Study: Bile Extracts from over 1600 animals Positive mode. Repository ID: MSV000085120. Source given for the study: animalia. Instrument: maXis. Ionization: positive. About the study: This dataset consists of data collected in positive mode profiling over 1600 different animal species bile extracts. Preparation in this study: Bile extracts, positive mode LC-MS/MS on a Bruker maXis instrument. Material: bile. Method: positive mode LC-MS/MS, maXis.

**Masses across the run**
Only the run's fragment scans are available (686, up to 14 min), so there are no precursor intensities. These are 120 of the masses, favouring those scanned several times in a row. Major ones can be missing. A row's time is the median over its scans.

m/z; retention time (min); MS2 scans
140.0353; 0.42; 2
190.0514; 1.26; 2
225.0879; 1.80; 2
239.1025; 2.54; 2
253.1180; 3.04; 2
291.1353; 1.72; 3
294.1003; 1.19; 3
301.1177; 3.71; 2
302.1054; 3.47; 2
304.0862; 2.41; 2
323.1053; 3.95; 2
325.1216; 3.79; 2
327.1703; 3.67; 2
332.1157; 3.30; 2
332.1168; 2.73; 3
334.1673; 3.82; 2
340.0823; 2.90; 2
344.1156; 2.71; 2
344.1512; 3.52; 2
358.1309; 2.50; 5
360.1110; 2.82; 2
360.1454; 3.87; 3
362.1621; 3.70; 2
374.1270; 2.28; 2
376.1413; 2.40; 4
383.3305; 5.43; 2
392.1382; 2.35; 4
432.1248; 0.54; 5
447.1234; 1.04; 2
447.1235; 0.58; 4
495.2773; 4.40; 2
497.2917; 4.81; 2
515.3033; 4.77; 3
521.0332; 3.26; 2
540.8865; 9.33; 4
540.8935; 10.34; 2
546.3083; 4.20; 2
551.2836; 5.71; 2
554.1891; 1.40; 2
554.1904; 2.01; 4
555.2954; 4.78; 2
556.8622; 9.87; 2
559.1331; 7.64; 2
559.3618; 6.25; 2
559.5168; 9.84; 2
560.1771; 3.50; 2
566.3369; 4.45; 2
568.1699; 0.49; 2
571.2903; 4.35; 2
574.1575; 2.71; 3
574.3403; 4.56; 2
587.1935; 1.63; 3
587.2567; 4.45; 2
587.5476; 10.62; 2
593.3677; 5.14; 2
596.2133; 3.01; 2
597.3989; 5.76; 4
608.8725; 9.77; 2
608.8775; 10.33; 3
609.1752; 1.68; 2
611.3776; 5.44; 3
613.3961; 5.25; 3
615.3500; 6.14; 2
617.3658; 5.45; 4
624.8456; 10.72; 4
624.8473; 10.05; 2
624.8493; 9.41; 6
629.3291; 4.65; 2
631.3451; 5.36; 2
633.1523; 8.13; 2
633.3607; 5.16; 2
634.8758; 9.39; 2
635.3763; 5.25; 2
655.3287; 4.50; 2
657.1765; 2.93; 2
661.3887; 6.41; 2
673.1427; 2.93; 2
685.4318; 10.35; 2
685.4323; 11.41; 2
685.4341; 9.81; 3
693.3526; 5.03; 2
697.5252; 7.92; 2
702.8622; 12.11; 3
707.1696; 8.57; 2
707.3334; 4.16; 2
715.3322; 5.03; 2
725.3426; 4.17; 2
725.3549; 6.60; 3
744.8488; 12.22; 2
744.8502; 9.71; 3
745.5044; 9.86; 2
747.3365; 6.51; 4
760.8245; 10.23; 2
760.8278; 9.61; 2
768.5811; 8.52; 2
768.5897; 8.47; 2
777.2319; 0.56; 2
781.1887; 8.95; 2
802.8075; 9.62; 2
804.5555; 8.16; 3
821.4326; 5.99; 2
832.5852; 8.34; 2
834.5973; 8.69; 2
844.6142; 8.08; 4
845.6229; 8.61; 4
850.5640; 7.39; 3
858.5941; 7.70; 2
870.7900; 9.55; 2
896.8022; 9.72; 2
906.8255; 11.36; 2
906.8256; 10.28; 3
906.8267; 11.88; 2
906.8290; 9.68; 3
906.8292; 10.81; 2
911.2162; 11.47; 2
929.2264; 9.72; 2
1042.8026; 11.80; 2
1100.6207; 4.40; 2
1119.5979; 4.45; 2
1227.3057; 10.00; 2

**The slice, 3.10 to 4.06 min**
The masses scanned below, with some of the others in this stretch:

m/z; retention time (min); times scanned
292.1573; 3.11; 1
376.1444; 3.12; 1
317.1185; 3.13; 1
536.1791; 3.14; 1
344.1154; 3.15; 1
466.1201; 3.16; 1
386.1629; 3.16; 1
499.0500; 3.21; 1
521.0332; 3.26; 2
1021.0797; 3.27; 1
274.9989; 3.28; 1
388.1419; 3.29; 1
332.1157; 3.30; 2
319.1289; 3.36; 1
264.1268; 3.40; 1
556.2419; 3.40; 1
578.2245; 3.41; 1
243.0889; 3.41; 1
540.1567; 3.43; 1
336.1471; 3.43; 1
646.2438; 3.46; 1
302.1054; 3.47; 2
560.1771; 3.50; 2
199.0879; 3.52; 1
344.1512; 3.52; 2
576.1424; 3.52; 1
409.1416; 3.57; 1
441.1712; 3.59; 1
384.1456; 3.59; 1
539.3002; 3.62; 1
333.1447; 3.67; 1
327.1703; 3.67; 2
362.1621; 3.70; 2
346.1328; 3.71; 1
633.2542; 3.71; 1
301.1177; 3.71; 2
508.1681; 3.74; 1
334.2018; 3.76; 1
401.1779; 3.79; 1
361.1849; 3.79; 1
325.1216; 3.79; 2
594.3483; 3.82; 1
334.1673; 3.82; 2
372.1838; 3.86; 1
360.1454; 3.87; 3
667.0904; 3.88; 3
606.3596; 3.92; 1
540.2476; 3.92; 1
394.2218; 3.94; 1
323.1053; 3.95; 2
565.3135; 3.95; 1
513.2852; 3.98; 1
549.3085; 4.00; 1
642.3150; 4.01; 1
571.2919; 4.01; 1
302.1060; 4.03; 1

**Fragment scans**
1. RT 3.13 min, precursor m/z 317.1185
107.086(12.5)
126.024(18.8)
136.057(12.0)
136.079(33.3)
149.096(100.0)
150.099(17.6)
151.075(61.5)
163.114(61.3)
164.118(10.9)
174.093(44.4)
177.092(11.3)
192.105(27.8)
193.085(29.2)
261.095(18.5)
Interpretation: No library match. Formula: undetermined. Low-mass fragments fit 107.086 C8H11+.

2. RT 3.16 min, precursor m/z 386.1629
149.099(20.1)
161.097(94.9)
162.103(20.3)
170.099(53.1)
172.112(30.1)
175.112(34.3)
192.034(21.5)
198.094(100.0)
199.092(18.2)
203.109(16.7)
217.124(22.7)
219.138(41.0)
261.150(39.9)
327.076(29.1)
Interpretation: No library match. Formula: undetermined. Low-mass fragments fit 172.112 C12H14N+.

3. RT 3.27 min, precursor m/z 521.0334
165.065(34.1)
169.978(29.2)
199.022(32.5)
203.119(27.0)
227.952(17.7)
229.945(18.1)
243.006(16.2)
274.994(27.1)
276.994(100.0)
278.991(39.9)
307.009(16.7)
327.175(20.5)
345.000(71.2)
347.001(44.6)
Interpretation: Ion formula probably C17H20Cl2N2NaO11+. Another ion of the same compound would help confirm this. (p = 0.67).
Annotated peaks:
- m/z 229.945 C5H2ClNNaO6+
- m/z 165.065 C8H9N2O2+

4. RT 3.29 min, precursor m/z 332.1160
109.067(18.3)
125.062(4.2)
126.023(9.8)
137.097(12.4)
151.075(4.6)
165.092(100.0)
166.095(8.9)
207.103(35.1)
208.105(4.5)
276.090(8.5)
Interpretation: Ion formula probably C14H22NO6S+. This scan alone may not settle the call. (p = 0.89).
Annotated peaks:
- m/z 276.090 C11H18NO5S+ (loss of C3H4O)
- m/z 165.092 C10H13O2+
- m/z 151.075 C9H11O2+
- m/z 137.097 C9H13O+
- m/z 126.023 C2H8NO3S+

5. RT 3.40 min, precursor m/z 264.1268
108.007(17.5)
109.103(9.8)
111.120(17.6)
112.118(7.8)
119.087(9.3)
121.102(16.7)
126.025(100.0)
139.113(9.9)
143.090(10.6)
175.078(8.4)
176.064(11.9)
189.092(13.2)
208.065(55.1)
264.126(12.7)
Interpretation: Ion formula probably C11H22NO4S+.

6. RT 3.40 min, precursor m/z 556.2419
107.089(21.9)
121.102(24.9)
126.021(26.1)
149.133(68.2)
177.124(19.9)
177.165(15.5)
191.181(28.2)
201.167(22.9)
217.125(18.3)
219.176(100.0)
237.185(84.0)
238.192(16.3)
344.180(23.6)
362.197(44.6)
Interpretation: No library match. Formula: undetermined. Low-mass fragments fit 149.133 C11H17+, 121.102 C9H13+.

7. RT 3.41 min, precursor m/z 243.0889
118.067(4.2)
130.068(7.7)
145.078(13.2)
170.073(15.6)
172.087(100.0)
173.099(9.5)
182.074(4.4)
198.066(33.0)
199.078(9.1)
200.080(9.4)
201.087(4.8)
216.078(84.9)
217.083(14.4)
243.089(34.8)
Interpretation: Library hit: lumichrome; C12H10N4O2; [M+H]+; c1(C)cc2nc3c(=O)[nH]c(=O)[nH]c3nc2cc1C.
Annotated peaks:
- m/z 243.089 C12H11N4O2+ precursor
- m/z 216.078 C11H10N3O2+ (loss of HCN)
- m/z 200.080 C11H10N3O+ (loss of HNCO)
- m/z 198.066 C11H8N3O+ (loss of CH3NO)
- m/z 172.087 C10H10N3+ (loss of C2HNO2)

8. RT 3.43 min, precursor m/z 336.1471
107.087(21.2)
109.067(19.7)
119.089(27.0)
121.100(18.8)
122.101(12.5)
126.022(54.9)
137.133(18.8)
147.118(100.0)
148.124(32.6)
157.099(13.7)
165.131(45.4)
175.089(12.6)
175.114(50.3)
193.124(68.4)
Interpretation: Ion formula probably C14H26NO6S+. (p = 0.70).
Annotated peaks:
- m/z 175.114 C9H19OS+
- m/z 157.099 C12H13+
- m/z 147.118 C8H19S+
- m/z 137.133 C10H17+
- m/z 126.022 C2H8NO3S+
- m/z 121.100 C9H13+
- m/z 119.089 C6H15S+

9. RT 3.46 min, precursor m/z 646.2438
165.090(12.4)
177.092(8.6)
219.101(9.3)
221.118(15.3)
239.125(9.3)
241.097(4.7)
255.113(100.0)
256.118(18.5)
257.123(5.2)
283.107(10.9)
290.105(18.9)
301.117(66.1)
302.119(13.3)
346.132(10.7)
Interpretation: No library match. Formula candidates: C27H40N3O15+, score 0.09.

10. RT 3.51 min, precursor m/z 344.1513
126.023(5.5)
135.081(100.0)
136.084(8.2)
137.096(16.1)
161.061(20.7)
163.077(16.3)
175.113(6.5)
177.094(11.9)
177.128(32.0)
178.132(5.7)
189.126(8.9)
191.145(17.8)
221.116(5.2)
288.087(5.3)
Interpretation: Ion formula probably C16H26NO5S+. (p = 0.84).
Annotated peaks:
- m/z 288.087 C12H18NO5S+ (loss of C4H8)
- m/z 221.116 C13H17O3+
- m/z 189.126 C13H17O+
- m/z 177.128 C12H17O+
- m/z 177.094 C8H17O2S+
- m/z 175.113 C9H19OS+
- m/z 163.077 C7H15O2S+
- m/z 161.061 C10H9O2+
- m/z 137.096 C9H13O+
- m/z 135.081 C9H11O+
- m/z 126.023 C2H8NO3S+

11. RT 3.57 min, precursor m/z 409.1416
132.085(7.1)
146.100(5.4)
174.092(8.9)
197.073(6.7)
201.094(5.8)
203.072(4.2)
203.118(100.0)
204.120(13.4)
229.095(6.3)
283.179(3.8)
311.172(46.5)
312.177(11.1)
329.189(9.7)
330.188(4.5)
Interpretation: Likely formula C19H24N2O6S ([M+H]+, ion C19H25N2O6S+). (p = 0.91).
Candidates for C19H24N2O6S [M+H]+, with the chance of each:
- O=C(C1CCC(OS(=O)(=O)O)CC1)N1CC(=O)N2CCc3ccccc3C2C1 (in silico), p=0.15
- other, p=0.85
Annotated peaks:
- m/z 203.118 C12H15N2O+
- m/z 201.094 C10H17O2S+
- m/z 197.073 C9H13N2OS+
- m/z 174.092 C11H12NO+
- m/z 146.100 C7H16NS+
- m/z 132.085 C6H14NS+

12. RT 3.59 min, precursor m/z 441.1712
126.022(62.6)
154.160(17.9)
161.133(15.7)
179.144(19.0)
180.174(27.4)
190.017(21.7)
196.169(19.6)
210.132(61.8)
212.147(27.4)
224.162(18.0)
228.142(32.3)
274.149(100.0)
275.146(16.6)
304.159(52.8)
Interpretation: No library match. Formula: undetermined. Low-mass fragments fit 161.133 C12H17+.

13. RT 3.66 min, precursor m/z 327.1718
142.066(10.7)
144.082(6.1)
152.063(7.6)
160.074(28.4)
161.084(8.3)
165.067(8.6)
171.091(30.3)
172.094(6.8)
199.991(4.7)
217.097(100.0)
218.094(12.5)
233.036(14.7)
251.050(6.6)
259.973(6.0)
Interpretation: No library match. Formula candidates: C19H23N2O3+, score 0.14.

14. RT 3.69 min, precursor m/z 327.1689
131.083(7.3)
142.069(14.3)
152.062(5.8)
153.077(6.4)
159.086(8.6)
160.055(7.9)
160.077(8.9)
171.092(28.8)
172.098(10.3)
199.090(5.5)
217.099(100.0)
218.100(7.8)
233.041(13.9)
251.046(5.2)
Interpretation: Ion formula probably C19H23N2O3+. Another ion of the same compound would help confirm this. (p = 0.61).
Annotated peaks:
- m/z 171.092 C11H11N2+
- m/z 160.077 C10H10NO+

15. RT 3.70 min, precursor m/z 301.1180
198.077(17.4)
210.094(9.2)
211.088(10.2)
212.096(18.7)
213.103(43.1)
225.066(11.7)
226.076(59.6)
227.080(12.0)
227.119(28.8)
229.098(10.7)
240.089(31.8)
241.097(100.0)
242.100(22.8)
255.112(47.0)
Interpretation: Likely formula C16H16N2O4 ([M+H]+, ion C16H17N2O4+). (p = 0.77).
Annotated peaks:
- m/z 255.112 C15H15N2O2+ (loss of CH2O2)
- m/z 241.097 C14H13N2O2+ (loss of C2H4O2)
- m/z 229.098 C13H13N2O2+ (loss of C3H4O2)
- m/z 227.119 C14H15N2O+ (loss of C2H2O3)
- m/z 225.066 C13H9N2O2+ (loss of C3H8O2)
- m/z 213.103 C13H13N2O+ (loss of C3H4O3)
- m/z 211.088 C13H11N2O+ (loss of C3H6O3)
- m/z 198.077 C9H12NO4+

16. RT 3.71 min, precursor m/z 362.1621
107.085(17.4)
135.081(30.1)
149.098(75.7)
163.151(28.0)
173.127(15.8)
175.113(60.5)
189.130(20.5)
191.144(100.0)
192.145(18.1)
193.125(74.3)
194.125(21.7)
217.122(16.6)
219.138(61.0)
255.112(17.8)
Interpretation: Ion formula probably C16H28NO6S+. This scan alone may not settle the call. (p = 0.71).
Annotated peaks:
- m/z 219.138 C14H19O2+
- m/z 217.122 C14H17O2+
- m/z 193.125 C9H21O2S+
- m/z 191.144 C13H19O+
- m/z 189.130 C10H21OS+
- m/z 175.113 C12H15O+
- m/z 135.081 C9H11O+
- m/z 107.085 C8H11+

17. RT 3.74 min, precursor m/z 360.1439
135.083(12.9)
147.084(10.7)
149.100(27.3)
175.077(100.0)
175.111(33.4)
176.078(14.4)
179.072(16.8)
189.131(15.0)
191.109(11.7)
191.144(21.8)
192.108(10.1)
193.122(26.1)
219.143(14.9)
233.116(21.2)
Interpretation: Ion formula probably C16H26NO6S+. This scan alone may not settle the call. (p = 0.84).
Annotated peaks:
- m/z 233.116 C14H17O3+
- m/z 219.143 C11H23O2S+
- m/z 193.122 C12H17O2+
- m/z 191.109 C9H19O2S+
- m/z 189.131 C10H21OS+
- m/z 179.072 C7H15O3S+
- m/z 175.111 C12H15O+
- m/z 175.077 C8H15O2S+
- m/z 149.100 C7H17OS+
- m/z 147.084 C7H15OS+
- m/z 135.083 C6H15OS+

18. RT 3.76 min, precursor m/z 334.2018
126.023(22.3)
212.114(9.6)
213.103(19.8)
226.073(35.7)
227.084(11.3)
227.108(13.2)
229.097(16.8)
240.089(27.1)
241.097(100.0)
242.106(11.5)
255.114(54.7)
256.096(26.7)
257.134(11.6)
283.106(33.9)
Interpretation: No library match. Formula: undetermined.

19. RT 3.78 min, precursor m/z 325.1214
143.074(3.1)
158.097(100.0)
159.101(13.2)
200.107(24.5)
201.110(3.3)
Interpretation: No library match. Formula candidates: C15H21N2O4S+, score 0.41.

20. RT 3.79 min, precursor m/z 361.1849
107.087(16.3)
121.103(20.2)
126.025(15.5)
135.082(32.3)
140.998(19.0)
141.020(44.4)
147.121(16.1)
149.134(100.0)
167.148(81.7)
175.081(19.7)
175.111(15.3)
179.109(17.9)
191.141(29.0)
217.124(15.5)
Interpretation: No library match. Formula: undetermined.

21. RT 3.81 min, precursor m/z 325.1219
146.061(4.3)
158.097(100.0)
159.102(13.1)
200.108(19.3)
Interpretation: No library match. Formula candidates: C15H21N2O4S+, score 0.09. Low-mass fragments fit 158.097 C11H12N+.

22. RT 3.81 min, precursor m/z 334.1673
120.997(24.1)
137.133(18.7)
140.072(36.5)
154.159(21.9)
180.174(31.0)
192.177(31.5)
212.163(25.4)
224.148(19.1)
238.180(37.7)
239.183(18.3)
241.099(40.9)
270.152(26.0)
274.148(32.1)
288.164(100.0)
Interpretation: Ion formula probably C15H28NO5S+. (p = 0.64).
Annotated peaks:
- m/z 288.164 C14H26NO3S+ (loss of CH2O2)
- m/z 274.148 C13H24NO3S+ (loss of C2H4O2)
- m/z 270.152 C14H24NO2S+ (loss of CH2O2 + H2O)
- m/z 238.180 C14H24NO2+ (loss of CH4O3S)
- m/z 212.163 C12H22NO2+
- m/z 180.174 C12H22N+
- m/z 154.159 C10H20N+
- m/z 137.133 C10H17+
- m/z 120.997 C3H5O3S+

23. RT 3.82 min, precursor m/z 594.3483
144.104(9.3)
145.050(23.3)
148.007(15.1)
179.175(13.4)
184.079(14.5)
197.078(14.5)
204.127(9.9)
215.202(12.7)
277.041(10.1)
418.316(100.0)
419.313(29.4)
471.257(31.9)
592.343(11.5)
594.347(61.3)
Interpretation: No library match. Formula: undetermined. Precursor loses C6H8O6 to 418.316.

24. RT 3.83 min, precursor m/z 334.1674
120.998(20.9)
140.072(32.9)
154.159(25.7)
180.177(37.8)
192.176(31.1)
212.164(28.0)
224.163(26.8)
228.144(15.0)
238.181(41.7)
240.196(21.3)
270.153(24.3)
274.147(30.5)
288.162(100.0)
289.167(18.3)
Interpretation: Ion formula probably C15H28NO5S+. (p = 0.64).
Annotated peaks:
- m/z 288.162 C14H26NO3S+ (loss of CH2O2)
- m/z 274.147 C13H24NO3S+ (loss of C2H4O2)
- m/z 270.153 C14H24NO2S+ (loss of CH2O2 + H2O)
- m/z 240.196 C14H26NO2+ (loss of CH2O3S)
- m/z 238.181 C14H24NO2+ (loss of CH4O3S)
- m/z 224.163 C13H22NO2+
- m/z 212.164 C12H22NO2+
- m/z 192.176 C13H22N+
- m/z 154.159 C10H20N+
- m/z 140.072 C7H10NO2+

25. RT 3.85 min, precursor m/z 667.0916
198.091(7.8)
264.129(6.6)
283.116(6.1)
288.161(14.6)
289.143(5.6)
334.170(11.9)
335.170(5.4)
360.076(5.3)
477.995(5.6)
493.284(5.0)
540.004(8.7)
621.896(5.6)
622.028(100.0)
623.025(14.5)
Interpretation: Ion formula probably C30H28NaO12S2+. Another ion of the same compound would help confirm this. Much of the strong signal is not assigned to this ion.

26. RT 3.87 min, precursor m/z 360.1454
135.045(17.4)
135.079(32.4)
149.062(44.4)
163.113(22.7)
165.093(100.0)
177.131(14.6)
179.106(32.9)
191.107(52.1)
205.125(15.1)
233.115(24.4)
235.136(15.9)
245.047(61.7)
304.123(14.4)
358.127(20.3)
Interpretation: Ion formula probably C16H26NO6S+. (p = 0.58).
Candidates for C16H25NO6S [M+H]+, with the chance of each:
- COc1c(C)ccc(CCCCC(=O)NCCS(=O)(=O)O)c1OC (in silico), p=0.11
- CCOC(=O)CC(c1c(OC)cccc1OC)C(C)(C)S(N)(=O)=O, p=0.06
- other, p=0.83
Annotated peaks:
- m/z 304.123 C13H22NO5S+ (loss of C3H4O)
- m/z 245.047 C10H13O5S+
- m/z 235.136 C11H23O3S+
- m/z 233.115 C14H17O3+
- m/z 205.125 C10H21O2S+
- m/z 191.107 C12H15O2+
- m/z 179.106 C11H15O2+
- m/z 177.131 C9H21OS+
- m/z 165.093 C7H17O2S+
- m/z 163.113 C11H15O+
- m/z 149.062 C6H13O2S+
- m/z 135.079 C9H11O+
- m/z 135.045 C8H7O2+

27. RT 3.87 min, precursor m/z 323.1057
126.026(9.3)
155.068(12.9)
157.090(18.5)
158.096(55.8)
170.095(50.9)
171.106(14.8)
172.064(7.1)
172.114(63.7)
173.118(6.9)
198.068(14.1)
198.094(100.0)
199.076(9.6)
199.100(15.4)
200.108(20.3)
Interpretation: Ion formula probably C15H19N2O4S+. (p = 0.61).
Candidates for C15H18N2O4S [M+H]+, with the chance of each:
- CN(C)c1cccc2c(S(=O)(=O)N(C)CC(=O)O)cccc12, p=0.12
- Cc1c(C(=O)NCCS(=O)(=O)O)c(-c2ccccc2)cn1C (in silico), p=0.09
- other, p=0.79
Annotated peaks:
- m/z 200.108 C13H14NO+
- m/z 198.094 C10H16NOS+
- m/z 170.095 C12H12N+
- m/z 158.096 C11H12N+

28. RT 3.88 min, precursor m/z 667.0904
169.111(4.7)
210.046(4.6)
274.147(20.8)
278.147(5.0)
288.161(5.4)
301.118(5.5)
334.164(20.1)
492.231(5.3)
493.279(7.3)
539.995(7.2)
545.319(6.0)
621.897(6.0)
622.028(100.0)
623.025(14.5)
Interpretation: The ion is C30H28NaO12S2+. Another ion of the same compound would help confirm this. Much of the strong signal is not assigned to this ion.

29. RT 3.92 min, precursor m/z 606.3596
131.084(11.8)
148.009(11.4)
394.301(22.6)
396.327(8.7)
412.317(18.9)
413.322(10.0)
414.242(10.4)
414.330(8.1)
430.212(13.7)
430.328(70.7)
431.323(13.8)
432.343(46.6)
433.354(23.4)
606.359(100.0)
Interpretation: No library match. Formula: undetermined. Precursor loses C6H8O6 to 430.328.

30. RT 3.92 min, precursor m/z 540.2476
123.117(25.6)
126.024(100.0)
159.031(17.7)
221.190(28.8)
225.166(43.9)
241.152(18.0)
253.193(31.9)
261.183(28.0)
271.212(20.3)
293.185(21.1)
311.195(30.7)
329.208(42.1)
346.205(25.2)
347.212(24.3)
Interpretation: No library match. Formula: undetermined. Low-mass fragments fit 123.117 C9H15+.

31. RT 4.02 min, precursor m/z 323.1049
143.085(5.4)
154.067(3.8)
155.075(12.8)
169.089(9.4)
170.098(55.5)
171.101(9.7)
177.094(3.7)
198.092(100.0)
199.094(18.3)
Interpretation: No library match. Formula candidates: C15H19N2O4S+, score 0.63; C15H16FN2O5+, score 0.37. Top candidate: [M+H]+ of C15H18N2O4S. Under C15H19N2O4S+: assigned product ions: 198.092 C13H12NO+, 170.098 C9H16NS+, 143.085 C11H11+.

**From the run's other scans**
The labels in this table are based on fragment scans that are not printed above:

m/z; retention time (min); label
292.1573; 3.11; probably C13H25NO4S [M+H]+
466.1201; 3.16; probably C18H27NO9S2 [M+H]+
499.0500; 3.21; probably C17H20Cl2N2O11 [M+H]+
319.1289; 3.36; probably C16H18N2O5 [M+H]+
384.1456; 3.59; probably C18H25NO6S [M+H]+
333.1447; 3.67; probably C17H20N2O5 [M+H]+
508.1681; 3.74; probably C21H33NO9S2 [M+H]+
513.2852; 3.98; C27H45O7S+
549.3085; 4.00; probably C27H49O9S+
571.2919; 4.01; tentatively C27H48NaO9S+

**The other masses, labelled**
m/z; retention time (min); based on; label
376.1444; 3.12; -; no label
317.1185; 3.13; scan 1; no label
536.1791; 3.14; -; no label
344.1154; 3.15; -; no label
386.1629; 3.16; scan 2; no label
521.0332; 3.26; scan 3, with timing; probably [M+Na]+ of the molecule that gives 499.0500 (C17H20Cl2N2O11)
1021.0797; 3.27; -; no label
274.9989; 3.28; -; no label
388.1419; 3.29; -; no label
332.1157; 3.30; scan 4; tentatively C14H22NO6S+
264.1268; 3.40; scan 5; tentatively C11H22NO4S+
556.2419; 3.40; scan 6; no label
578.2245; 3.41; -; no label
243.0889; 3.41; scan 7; putatively lumichrome, C12H10N4O2 [M+H]+
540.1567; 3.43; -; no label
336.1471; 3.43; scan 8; tentatively C14H26NO6S+
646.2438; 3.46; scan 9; no label
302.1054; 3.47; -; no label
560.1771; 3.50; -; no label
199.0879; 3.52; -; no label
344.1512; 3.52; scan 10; tentatively C16H26NO5S+
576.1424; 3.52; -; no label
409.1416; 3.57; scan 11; probably C19H24N2O6S [M+H]+
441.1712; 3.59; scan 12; no label
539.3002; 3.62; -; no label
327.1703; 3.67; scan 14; tentatively C19H23N2O3+
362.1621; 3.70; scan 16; tentatively C16H28NO6S+
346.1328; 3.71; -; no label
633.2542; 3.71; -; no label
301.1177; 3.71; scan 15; probably C16H16N2O4 [M+H]+
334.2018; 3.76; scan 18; no label
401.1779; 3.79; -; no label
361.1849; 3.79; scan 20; no label
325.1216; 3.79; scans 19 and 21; no label
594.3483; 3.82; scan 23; no label
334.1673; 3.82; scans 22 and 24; tentatively C15H28NO5S+
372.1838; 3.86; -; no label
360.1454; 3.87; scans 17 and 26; tentatively C16H26NO6S+
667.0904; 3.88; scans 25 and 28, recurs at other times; tentatively C30H28NaO12S2+ (the spectrum may be mixed) (perhaps background, or a peak's tail)
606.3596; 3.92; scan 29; no label
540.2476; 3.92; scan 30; no label
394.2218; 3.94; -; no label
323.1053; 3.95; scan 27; tentatively C15H19N2O4S+
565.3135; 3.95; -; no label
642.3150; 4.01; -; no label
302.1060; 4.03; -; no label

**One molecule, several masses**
- At 3.21 min, 2 masses probably come from one molecule, C17H20Cl2N2O11: 499.0500 [M+H]+ and 521.0332 [M+Na]+.